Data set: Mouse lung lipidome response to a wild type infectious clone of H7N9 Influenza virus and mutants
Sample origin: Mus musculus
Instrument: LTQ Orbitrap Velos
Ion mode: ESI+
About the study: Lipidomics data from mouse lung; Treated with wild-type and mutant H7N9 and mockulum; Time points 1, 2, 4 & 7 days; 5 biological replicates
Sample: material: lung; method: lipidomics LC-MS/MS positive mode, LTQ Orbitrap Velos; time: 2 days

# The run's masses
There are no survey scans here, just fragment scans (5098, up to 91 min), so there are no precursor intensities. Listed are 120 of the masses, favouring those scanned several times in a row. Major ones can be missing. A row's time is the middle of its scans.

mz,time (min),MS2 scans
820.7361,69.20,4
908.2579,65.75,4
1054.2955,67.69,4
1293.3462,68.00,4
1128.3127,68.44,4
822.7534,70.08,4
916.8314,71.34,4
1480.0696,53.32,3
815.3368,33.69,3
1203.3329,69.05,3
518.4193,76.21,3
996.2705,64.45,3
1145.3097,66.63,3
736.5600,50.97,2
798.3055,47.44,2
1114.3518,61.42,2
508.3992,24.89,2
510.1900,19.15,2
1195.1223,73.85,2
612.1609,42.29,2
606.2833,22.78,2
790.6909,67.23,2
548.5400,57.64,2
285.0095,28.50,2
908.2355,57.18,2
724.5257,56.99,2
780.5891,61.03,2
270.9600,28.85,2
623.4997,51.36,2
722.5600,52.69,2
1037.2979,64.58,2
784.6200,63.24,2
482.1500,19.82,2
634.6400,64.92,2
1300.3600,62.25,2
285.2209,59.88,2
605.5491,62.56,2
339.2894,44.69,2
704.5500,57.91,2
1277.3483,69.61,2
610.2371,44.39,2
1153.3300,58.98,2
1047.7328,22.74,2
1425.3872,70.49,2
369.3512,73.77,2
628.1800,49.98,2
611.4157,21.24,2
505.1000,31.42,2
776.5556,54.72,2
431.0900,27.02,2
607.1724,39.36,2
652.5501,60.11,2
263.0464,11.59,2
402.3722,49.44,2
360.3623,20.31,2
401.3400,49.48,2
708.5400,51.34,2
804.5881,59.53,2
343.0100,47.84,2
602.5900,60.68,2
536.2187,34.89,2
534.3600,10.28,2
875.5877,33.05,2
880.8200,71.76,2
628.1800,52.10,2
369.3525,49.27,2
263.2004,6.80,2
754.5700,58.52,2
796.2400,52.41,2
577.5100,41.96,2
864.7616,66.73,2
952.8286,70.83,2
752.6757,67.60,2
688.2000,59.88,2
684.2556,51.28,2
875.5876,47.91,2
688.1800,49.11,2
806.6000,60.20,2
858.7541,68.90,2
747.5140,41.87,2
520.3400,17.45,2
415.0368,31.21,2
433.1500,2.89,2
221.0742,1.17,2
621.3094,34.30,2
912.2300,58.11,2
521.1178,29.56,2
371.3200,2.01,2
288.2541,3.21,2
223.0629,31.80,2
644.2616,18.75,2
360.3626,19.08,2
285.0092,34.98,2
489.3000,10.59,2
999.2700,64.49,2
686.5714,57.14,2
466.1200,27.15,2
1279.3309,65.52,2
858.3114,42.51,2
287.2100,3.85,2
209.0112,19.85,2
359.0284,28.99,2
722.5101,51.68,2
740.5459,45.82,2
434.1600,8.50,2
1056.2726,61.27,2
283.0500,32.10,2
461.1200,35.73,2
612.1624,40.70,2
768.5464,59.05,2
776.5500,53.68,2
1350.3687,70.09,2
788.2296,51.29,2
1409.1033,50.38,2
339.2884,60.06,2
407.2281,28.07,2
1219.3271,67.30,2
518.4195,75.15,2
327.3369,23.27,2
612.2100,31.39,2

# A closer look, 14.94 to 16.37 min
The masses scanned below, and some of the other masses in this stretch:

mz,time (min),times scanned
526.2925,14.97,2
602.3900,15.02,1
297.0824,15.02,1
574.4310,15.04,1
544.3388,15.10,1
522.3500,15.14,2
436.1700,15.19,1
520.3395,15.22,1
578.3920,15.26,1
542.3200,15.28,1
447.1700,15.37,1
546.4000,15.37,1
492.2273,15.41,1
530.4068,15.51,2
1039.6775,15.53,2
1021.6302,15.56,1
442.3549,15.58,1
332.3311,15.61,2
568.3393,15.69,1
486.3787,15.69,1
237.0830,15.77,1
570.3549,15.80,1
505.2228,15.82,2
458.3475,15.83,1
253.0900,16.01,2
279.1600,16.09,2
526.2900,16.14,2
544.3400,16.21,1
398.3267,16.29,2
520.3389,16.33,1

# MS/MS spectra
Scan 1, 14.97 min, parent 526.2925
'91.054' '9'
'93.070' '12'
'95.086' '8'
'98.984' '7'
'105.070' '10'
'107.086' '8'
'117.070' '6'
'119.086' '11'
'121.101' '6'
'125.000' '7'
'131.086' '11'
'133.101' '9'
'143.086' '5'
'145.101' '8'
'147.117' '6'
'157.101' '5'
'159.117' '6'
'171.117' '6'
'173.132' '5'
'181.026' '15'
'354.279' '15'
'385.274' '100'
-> Fragments are those of a lysophosphatidylethanolamine. Mass fits LPE 22:6, C27H44NO7P, as [M+H]+. Double-bond position and branching are not determined.
Assigned peaks:
- 91.054 = C7H7+
- 93.070 = C7H9+
- 95.086 = C7H11+
- 98.984 = H4O4P+
- 105.070 = C8H9+
- 107.086 = C8H11+
- 117.070 = C9H9+
- 119.086 = C9H11+
- 121.101 = C9H13+
- 131.086 = C10H11+
- 133.101 = C10H13+
- 143.086 = C11H11+
- 145.101 = C11H13+
- 147.117 = C11H15+
- 157.101 = C12H13+
- 159.117 = C12H15+
- 171.117 = C13H15+
- 173.132 = C13H17+
- 181.026 = C5H10O5P+
- 354.279 = C24H36NO+
- 385.274 = C25H37O3+

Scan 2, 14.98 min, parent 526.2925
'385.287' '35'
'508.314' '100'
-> The ion is C27H45NO7P+. A better scan would help confirm this. Much of the strong signal is not assigned to this ion.

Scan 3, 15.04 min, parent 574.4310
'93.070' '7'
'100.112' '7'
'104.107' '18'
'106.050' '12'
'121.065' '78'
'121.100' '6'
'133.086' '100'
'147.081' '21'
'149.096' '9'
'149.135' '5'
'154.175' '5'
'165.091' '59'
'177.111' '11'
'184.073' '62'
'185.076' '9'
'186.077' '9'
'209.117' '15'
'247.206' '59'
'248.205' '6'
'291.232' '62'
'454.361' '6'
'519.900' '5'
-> Small ions: 149.096 C10H13O+, 133.086 C6H13O3+, 121.065 C8H9O+, 106.050 C3H8NO3+, 104.107 C5H14NO+, 100.112 C6H14N+, 93.070 C7H9+. No formula scored well. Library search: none.

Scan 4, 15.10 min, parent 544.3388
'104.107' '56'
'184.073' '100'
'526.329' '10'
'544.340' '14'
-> lysophosphatidylcholine; LPC 20:4; C28H50NO7P; [M+H]+. The chain is known only by its carbons and double bonds.
Assigned peaks:
- 104.107 = C5H14NO+
- 184.073 = C5H15NO4P+
- 526.329 = C28H49NO6P+
- 544.340 = precursor

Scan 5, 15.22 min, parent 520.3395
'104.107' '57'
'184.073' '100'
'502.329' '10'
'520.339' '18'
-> lysophosphatidylcholine; LPC 18:2; C26H50NO7P; [M+H]+.
Assigned peaks:
- 104.107 = C5H14NO+
- 184.073 = C5H15NO4P+
- 502.329 = C26H49NO6P+
- 520.339 = precursor

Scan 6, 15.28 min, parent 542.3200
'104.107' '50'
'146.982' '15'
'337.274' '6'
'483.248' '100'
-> Appears at about the same time as scan 5, and the two masses fit one molecule, C26H50NO7P, as [M+H]+ there and [M+Na]+ here. That would make the ion C26H50NNaO7P+.
Assigned peaks:
- 104.107 = C5H14NO+
- 146.982 = C2H5NaO4P+
- 337.274 = C21H37O3+
- 483.248 = C23H41NaO7P+

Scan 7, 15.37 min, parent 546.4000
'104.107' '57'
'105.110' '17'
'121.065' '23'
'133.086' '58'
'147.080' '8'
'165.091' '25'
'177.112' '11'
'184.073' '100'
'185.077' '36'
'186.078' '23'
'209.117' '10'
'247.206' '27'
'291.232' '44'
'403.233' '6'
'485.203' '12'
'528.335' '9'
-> Small ions: 133.086 C6H13O3+, 121.065 C8H9O+, 104.107 C5H14NO+. No formula scored well. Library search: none.

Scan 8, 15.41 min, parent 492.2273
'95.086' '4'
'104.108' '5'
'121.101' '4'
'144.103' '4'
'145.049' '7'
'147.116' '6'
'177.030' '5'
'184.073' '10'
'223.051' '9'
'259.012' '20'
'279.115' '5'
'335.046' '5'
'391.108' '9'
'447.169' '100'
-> Mass differences fit C2H7N to 447.169. Small ions: 147.116 C11H15+. No formula scored well. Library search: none.

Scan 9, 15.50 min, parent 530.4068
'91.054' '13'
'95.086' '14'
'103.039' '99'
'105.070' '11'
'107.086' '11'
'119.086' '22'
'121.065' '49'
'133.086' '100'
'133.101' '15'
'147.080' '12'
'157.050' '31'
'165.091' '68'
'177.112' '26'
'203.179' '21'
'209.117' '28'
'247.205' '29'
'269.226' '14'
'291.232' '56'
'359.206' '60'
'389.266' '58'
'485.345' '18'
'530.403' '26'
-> C29H56NO7+; most likely C29H52O7 as [M+NH4]+. No structure assigned.
Possible structures for C29H52O7 [M+NH4]+ (probability):
- 0.07 CCCCCCCCCc1ccc(OCCOCCOCCOCCOCCOCCOCC)cc1
- 0.03 CCCCCCCCCCCc1ccc(OCCOCCOCCOCCOCCOCCO)cc1 (in silico)
- 0.03 CC(C)OCCOCCOCCOCCOCCOCCOc1ccc(C(C)(C)CC(C)(C)C)cc1 (in silico)
- 0.87 none of these
Assigned peaks:
- 91.054 = C7H7+
- 95.086 = C7H11+
- 103.039 = C4H7O3+
- 105.070 = C8H9+
- 107.086 = C8H11+
- 119.086 = C9H11+
- 121.065 = C8H9O+
- 133.101 = C10H13+
- 147.080 = C10H11O+
- 157.050 = C7H9O4+
- 165.091 = C10H13O2+
- 203.179 = C15H23+
- 209.117 = C12H17O3+
- 247.205 = C17H27O+
- 269.226 = C20H29+
- 291.232 = C19H31O2+
- 359.206 = C18H31O7+
- 485.345 = C27H49O7+
- 530.403 = precursor

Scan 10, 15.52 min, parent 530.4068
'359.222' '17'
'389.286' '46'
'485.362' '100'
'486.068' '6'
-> Ion formula probably C29H56NO7+. A better scan would help confirm this. Much of the strong signal is not assigned to this ion.

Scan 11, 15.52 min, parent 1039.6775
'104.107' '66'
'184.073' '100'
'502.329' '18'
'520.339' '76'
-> Ion formula probably C52H101N2O14P2+. Likely class: Glycerophospholipids.
Assigned peaks:
- 104.107 = C5H14NO+
- 184.073 = C5H15NO4P+
- 502.329 = C26H49NO6P+

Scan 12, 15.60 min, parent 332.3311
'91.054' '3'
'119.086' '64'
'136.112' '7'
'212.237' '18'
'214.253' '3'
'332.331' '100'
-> The ion is C23H42N+. Likely class: Benzene and substituted derivatives.
Assigned peaks:
- 91.054 = C7H7+
- 119.086 = C9H11+
- 136.112 = C9H14N+
- 212.237 = C14H30N+
- 214.253 = C14H32N+
- 332.331 = precursor

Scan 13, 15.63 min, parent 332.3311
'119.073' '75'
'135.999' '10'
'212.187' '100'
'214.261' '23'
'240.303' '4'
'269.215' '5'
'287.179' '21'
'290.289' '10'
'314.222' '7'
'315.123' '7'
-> The ion is C23H42N+. A better scan would help confirm this.

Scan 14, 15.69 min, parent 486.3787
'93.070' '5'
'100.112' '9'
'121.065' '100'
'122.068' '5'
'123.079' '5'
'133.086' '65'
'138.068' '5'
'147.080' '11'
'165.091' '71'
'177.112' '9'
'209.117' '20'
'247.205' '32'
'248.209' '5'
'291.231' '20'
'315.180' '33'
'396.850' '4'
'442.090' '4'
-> C27H52NO6+; most likely C27H48O6 as [M+NH4]+. No structure assigned. Likely class: Benzene and substituted derivatives.
Assigned peaks:
- 93.070 = C7H9+
- 121.065 = C8H9O+
- 147.080 = C10H11O+
- 165.091 = C10H13O2+
- 209.117 = C12H17O3+
- 247.205 = C17H27O+
- 315.180 = C16H27O6+

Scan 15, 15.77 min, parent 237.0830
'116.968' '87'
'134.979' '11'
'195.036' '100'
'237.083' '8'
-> Likely inorganic or metal-containing ion.

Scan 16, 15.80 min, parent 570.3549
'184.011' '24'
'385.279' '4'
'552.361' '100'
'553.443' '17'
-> The ion is C30H53NO7P+. A better scan would help confirm this. Much of the strong signal is not assigned to this ion.

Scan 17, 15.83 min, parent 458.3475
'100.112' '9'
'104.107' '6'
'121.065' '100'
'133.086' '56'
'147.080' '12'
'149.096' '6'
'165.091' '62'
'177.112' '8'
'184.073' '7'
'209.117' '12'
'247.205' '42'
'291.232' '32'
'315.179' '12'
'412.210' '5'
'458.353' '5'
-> The ion is C25H48NO6+.
Assigned peaks:
- 121.065 = C8H9O+
- 147.080 = C10H11O+
- 149.096 = C10H13O+
- 165.091 = C10H13O2+
- 209.117 = C12H17O3+
- 247.205 = C17H27O+
- 315.179 = C16H27O6+
- 458.353 = precursor

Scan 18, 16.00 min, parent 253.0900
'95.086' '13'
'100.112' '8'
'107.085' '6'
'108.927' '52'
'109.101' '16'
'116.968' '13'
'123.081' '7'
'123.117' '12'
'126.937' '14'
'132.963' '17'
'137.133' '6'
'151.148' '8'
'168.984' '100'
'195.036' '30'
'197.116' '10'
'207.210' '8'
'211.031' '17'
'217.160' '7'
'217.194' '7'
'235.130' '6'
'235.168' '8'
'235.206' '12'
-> Small ions: 123.117 C9H15+, 123.081 C8H11O+, 109.101 C8H13+, 107.085 C8H11+, 95.086 C7H11+. No formula scored well. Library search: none.

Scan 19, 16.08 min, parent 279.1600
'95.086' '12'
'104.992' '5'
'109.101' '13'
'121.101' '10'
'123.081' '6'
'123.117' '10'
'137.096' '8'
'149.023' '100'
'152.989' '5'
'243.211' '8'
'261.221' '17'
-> C16H23O4+; most likely C16H22O4 as [M+H]+. No structure assigned. Likely class: Benzene and substituted derivatives.
Assigned peaks:
- 95.086 = C7H11+
- 109.101 = C8H13+
- 121.101 = C9H13+
- 123.081 = C8H11O+
- 123.117 = C9H15+
- 137.096 = C9H13O+
- 149.023 = C8H5O3+

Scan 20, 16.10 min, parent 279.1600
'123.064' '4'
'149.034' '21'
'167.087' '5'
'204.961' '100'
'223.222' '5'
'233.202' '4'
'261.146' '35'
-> The ion is C16H23O4+. A better scan would help confirm this. Much of the strong signal is not assigned to this ion.

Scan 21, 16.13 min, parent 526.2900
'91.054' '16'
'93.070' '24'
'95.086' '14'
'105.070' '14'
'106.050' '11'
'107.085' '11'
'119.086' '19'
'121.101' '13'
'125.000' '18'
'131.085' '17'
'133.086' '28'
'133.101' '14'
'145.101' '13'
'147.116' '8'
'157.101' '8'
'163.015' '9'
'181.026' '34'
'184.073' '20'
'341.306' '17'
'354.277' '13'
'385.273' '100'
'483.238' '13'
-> The ion is C27H45NO7P+. Likely class: Glycerophospholipids.
Assigned peaks:
- 91.054 = C7H7+
- 93.070 = C7H9+
- 95.086 = C7H11+
- 105.070 = C8H9+
- 106.050 = C3H8NO3+
- 107.085 = C8H11+
- 119.086 = C9H11+
- 121.101 = C9H13+
- 125.000 = C2H6O4P+
- 131.085 = C10H11+
- 133.101 = C10H13+
- 145.101 = C11H13+
- 147.116 = C11H15+
- 157.101 = C12H13+
- 163.015 = C5H8O4P+
- 181.026 = C5H10O5P+
- 184.073 = C5H15NO4P+
- 341.306 = C21H41O3+
- 385.273 = C25H37O3+
- 483.238 = C24H38NO7P+•

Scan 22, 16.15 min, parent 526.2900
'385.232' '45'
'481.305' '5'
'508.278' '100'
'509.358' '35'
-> The ion is C27H45NO7P+. A better scan would help confirm this.

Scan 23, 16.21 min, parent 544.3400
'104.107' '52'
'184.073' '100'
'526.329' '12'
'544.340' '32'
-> LPC 20:4, C28H50NO7P, [M+H]+; lysophosphatidylcholine by its class-specific fragments. Double-bond position and branching are not determined.
Assigned peaks:
- 104.107 = C5H14NO+
- 184.073 = C5H15NO4P+
- 526.329 = C28H49NO6P+
- 544.340 = precursor

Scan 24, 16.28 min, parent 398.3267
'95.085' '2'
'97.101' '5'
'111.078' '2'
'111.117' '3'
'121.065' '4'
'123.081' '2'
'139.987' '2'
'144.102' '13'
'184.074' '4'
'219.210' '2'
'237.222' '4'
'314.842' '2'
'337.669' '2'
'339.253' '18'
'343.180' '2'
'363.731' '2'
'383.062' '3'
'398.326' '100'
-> Ion formula probably C23H44NO4+. Likely class: Fatty Acyls.
Assigned peaks:
- 97.101 = C7H13+
- 111.117 = C8H15+
- 121.065 = C8H9O+
- 123.081 = C8H11O+
- 144.102 = C7H14NO2+
- 219.210 = C16H27+
- 237.222 = C16H29O+
- 339.253 = C20H35O4+
- 398.326 = precursor

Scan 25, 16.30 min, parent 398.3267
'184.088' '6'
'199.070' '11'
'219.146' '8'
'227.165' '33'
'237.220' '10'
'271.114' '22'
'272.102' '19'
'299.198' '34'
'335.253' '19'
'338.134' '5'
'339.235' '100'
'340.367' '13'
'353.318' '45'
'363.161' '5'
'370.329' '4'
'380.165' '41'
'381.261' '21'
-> Ion formula probably C23H44NO4+. A better scan would help confirm this. Much of the strong signal is not assigned to this ion.

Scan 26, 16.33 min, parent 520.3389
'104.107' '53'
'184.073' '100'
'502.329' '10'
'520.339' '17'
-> Level 3: LPC 18:2 | C26H50NO7P | [M+H]+. Double-bond position and branching are not determined.
Assigned peaks:
- 104.107 = C5H14NO+
- 184.073 = C5H15NO4P+
- 502.329 = C26H49NO6P+
- 520.339 = precursor

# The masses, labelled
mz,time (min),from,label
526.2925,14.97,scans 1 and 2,"LPE 22:6, C27H44NO7P [M+H]+"
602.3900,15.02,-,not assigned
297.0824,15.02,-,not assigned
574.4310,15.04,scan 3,not assigned
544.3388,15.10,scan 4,"LPC 20:4, C28H50NO7P [M+H]+"
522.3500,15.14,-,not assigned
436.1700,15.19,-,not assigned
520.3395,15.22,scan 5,"LPC 18:2, C26H50NO7P [M+H]+"
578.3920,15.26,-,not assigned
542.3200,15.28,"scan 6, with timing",probably [M+Na]+ of the molecule that gives 520.3395 (LPC 18:2)
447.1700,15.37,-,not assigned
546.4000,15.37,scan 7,not assigned
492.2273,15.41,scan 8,not assigned
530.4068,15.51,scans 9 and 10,probably C29H52O7 [M+NH4]+
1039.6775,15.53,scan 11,tentatively C52H101N2O14P2+
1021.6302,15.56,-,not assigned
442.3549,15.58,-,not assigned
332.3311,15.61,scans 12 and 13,C23H42N+
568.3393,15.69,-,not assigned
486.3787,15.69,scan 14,probably C27H48O6 [M+NH4]+
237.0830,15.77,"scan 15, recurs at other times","probably an inorganic or metal-containing ion (perhaps background, or a peak's tail)"
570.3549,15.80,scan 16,probably C30H53NO7P+ (the spectrum may be mixed)
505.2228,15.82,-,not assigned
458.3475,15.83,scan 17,C25H48NO6+
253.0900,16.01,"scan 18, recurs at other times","not assigned (perhaps background, or a peak's tail)"
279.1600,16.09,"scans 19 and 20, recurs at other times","probably C16H22O4 [M+H]+ (perhaps background, or a peak's tail)"
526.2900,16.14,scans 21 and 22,C27H45NO7P+
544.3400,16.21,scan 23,"LPC 20:4, C28H50NO7P [M+H]+"
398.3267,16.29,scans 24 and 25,tentatively C23H44NO4+
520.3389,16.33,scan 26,"LPC 18:2, C26H50NO7P [M+H]+"

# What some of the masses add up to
- At 15.22 min, 2 masses probably come from one molecule, LPC 18:2 (C26H50NO7P): 520.3395 [M+H]+ and 542.3200 [M+Na]+.